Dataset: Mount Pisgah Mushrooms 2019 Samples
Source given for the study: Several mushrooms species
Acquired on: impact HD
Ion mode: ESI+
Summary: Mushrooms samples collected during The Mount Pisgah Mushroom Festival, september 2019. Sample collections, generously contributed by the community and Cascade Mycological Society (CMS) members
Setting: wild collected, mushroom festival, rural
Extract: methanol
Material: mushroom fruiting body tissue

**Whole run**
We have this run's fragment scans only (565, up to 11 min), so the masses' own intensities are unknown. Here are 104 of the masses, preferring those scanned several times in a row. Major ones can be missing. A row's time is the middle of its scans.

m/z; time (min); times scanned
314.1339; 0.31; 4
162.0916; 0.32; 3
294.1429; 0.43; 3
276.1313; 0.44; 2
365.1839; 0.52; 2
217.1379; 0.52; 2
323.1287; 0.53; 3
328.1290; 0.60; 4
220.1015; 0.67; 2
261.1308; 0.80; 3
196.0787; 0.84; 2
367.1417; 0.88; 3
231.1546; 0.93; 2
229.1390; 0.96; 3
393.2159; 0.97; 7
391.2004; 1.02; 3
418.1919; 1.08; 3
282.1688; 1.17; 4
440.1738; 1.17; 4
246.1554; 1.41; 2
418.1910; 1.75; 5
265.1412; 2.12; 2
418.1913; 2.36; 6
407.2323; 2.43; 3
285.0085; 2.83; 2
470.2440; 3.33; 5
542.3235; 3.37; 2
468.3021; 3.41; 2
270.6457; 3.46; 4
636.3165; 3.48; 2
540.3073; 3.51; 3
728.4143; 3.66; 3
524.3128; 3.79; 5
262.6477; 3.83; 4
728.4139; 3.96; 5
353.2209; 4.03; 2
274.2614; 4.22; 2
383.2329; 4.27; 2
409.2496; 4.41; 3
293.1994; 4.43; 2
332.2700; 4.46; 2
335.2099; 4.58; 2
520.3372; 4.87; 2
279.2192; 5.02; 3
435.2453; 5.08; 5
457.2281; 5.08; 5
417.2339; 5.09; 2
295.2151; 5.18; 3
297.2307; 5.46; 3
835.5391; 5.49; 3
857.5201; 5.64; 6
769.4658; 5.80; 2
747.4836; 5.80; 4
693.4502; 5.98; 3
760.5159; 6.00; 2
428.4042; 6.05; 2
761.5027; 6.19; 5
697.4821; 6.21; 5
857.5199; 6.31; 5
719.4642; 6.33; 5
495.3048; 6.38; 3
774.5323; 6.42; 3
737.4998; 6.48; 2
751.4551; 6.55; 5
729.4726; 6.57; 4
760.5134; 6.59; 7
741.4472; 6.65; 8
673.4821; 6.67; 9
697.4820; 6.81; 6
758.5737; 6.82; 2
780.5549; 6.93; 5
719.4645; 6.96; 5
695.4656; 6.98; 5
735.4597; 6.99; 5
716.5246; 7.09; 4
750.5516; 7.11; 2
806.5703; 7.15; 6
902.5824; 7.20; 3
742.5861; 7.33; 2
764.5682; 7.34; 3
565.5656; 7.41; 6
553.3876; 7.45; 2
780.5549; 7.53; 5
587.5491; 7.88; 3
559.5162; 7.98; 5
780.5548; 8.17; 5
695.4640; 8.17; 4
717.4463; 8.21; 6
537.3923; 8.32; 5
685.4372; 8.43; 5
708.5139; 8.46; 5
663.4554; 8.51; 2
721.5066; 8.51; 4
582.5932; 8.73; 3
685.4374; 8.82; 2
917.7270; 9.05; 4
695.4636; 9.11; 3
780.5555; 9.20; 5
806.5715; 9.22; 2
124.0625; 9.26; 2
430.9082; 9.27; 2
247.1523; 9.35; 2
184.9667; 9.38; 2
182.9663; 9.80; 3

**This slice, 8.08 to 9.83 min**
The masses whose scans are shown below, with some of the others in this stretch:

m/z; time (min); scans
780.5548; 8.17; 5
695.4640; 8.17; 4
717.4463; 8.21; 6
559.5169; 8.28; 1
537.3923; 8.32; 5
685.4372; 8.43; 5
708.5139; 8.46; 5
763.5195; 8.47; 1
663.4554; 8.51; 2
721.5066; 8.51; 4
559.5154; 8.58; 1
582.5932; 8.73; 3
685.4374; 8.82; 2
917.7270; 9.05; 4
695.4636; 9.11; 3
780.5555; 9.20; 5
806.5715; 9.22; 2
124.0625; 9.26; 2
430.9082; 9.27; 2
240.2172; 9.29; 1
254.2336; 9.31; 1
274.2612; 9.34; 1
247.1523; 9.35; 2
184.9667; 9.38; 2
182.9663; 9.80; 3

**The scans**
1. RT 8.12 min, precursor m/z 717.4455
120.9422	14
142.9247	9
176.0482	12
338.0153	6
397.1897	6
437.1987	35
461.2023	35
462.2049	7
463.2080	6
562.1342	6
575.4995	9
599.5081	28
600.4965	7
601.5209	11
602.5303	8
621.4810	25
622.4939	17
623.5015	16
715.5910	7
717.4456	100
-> Tentative composition C39H67NaO8P+. A better scan would help confirm this.

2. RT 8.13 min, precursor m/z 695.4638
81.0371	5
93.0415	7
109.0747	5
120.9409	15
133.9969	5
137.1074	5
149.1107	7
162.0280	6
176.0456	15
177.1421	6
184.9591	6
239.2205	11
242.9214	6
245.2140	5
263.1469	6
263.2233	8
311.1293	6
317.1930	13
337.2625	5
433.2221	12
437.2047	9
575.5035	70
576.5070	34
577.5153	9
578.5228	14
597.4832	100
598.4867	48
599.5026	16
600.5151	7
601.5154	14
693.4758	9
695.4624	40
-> Probably PA 34:2, C37H69O8P, as [M+Na]+. Confidence 0.87.
Peak formulas, by exact mass:
- 437.2047 C21H35NaO6P+
- 575.5035 C35H68NaO4+
- 597.4832 C37H66NaO4+ (H3PO4 lost)
- 599.5026 C37H68NaO4+ (HO4P lost)
- 695.4624 C37H69NaO8P+ precursor

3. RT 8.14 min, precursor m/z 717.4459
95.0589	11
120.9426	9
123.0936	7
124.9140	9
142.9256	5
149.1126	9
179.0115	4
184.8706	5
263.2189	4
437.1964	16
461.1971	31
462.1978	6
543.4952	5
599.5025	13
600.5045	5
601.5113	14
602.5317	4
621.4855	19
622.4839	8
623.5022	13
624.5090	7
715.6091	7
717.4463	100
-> Appears at about the same time as scan 2, and together they fit one molecule, C37H69O8P, as [M+Na]+ there and [M+2Na-H]+ here. Without that clue: Tentative composition C39H67NaO8P+. A better scan would help confirm this.

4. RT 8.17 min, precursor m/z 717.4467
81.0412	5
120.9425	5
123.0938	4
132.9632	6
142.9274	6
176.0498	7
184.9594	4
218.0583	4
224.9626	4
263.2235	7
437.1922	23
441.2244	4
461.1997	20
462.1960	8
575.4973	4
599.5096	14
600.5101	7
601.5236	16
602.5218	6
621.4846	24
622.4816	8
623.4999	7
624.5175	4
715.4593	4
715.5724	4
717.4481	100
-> Comes out with scan 2, and together they fit one molecule, C37H69O8P, as [M+Na]+ there and [M+2Na-H]+ here. From this scan alone: Tentative composition C39H67NaO8P+. A better scan would help confirm this.

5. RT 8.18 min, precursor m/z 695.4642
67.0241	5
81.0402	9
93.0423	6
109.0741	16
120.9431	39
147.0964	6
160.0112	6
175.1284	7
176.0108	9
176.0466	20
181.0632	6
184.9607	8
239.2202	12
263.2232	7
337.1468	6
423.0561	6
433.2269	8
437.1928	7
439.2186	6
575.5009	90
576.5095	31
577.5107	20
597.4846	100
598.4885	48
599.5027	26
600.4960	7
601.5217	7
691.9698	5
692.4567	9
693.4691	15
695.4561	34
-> Probably PA 34:2, C37H69O8P, as [M+Na]+. Confidence 0.88.
Peak formulas, by exact mass:
- 176.0466 C10H8O3+•
- 184.9607 C4H3NaO5P+
- 575.5009 C35H68NaO4+
- 597.4846 C37H66NaO4+ (H3PO4 lost)
- 599.5027 C37H68NaO4+ (HO4P lost)
- 695.4561 C37H69NaO8P+ precursor

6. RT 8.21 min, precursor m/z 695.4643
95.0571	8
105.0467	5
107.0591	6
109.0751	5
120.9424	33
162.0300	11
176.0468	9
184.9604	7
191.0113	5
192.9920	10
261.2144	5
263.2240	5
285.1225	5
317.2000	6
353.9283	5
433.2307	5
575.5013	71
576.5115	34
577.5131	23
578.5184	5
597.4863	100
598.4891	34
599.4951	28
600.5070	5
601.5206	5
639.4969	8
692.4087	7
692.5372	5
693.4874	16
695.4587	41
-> Probably PA 34:2, C37H69O8P, as [M+Na]+. Confidence 0.88.
Peak formulas, by exact mass:
- 184.9604 C4H3NaO5P+
- 285.1225 C12H23NaO4P+
- 433.2307 C19H39NaO7P+
- 575.5013 C35H68NaO4+
- 597.4863 C37H66NaO4+ (H3PO4 lost)
- 695.4587 C37H69NaO8P+ precursor

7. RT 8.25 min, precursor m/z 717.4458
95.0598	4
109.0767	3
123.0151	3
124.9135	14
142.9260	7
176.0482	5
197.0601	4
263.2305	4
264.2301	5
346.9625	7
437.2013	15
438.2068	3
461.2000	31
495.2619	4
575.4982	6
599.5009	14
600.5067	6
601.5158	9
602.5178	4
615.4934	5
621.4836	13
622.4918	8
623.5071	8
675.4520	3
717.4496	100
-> Comes out with scan 2, and together they fit one molecule, C37H69O8P, as [M+Na]+ there and [M+2Na-H]+ here. From this scan alone: Tentative composition C39H67NaO8P+. A better scan would help confirm this.

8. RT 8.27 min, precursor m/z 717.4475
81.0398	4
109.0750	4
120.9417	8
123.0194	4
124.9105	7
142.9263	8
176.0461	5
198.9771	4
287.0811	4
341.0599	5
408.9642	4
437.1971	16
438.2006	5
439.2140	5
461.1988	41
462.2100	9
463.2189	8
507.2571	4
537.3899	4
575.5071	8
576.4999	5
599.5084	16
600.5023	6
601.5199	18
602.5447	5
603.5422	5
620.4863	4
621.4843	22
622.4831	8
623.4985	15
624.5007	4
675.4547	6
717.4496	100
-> Comes out with scan 2, and together they fit one molecule, C37H69O8P, as [M+Na]+ there and [M+2Na-H]+ here. Without that clue: Tentative composition C39H67NaO8P+. A better scan would help confirm this.

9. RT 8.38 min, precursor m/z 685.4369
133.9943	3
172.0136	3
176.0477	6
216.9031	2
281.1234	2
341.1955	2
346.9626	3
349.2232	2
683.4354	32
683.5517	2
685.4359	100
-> Tentative composition C42H63NaO4P+. Another ion of the same compound would help confirm this.

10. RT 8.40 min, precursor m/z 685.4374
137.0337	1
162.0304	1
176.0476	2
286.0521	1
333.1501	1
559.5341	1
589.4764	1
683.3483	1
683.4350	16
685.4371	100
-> Tentative composition C42H63NaO4P+. Another ion of the same compound would help confirm this.

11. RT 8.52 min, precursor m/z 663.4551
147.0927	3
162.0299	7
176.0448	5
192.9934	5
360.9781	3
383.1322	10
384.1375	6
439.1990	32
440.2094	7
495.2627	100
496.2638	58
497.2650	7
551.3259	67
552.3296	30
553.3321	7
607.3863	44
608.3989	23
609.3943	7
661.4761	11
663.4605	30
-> Neutral formula C42H63O4P ([M+H]+); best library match Tris(2,4-di-tert-butylphenyl)phosphate, SMILES CC(C)(C)c1ccc(OP(=O)(Oc2ccc(C(C)(C)C)cc2C(C)(C)C)Oc2ccc(C(C)(C)C)cc2C(C)(C)C)c(C(C)(C)C)c1. Compound class: Organic phosphoric acids and derivatives.
Peak formulas, by exact mass:
- 551.3259 C34H48O4P+
- 608.3989 C38H57O4P+•
- 663.4605 C42H64O4P+ precursor

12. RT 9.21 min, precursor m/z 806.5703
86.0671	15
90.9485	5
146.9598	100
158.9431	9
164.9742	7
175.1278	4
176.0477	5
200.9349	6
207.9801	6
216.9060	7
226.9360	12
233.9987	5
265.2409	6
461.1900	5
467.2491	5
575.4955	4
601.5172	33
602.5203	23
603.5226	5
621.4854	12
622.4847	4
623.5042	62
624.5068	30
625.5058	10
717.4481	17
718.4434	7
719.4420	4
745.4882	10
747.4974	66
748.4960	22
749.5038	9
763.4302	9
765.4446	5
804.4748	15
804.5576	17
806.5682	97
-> Tentative composition C46H81NO8P+. Confidence 0.67.
Peak formulas, by exact mass:
- 176.0477 C6H11NO3P+
- 601.5172 C39H69O4+
- 622.4847 C40H64NO4+
- 747.4974 C43H72O8P+ (C3H9N lost)
- 806.5682 C46H81NO8P+ precursor

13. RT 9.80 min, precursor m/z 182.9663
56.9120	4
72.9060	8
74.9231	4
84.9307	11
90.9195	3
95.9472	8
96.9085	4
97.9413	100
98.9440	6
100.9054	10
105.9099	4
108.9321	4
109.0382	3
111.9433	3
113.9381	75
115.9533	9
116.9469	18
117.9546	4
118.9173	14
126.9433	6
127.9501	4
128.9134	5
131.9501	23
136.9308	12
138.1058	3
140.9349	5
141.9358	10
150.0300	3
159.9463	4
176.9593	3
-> Likely inorganic or metal-containing ion. Confidence 0.80.

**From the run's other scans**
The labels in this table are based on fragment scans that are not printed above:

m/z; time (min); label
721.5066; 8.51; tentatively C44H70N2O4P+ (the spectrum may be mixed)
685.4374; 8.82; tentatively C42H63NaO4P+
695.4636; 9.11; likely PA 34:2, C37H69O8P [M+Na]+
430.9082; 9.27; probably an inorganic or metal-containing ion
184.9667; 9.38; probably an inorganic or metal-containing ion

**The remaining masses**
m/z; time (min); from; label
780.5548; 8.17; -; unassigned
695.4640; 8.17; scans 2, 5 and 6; likely PA 34:2, C37H69O8P [M+Na]+
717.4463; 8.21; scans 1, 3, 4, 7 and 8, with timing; tentatively C39H67NaO8P+, though it may just be [M+2Na-H]+ of the molecule that gives 695.4640 (likely PA 34:2)
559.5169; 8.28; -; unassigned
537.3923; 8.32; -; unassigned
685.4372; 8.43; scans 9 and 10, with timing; probably [M+Na]+ of the molecule that gives 663.4554 (putatively Tris(2,4-di-tert-butylphenyl)phosphate), usually a lab contaminant
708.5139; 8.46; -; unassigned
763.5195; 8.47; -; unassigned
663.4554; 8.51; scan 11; putatively Tris(2,4-di-tert-butylphenyl)phosphate, C42H63O4P [M+H]+, usually a lab contaminant
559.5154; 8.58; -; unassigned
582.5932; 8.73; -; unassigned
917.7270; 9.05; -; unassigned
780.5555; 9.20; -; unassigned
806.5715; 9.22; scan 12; tentatively C46H81NO8P+
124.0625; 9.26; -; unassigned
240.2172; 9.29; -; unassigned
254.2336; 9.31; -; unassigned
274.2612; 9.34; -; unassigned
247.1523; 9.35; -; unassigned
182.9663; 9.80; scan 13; probably an inorganic or metal-containing ion

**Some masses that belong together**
- At 8.51 min, 2 masses probably come from one molecule, putatively Tris(2,4-di-tert-butylphenyl)phosphate (C42H63O4P), usually a lab contaminant: 663.4554 [M+H]+ and 685.4372 [M+Na]+.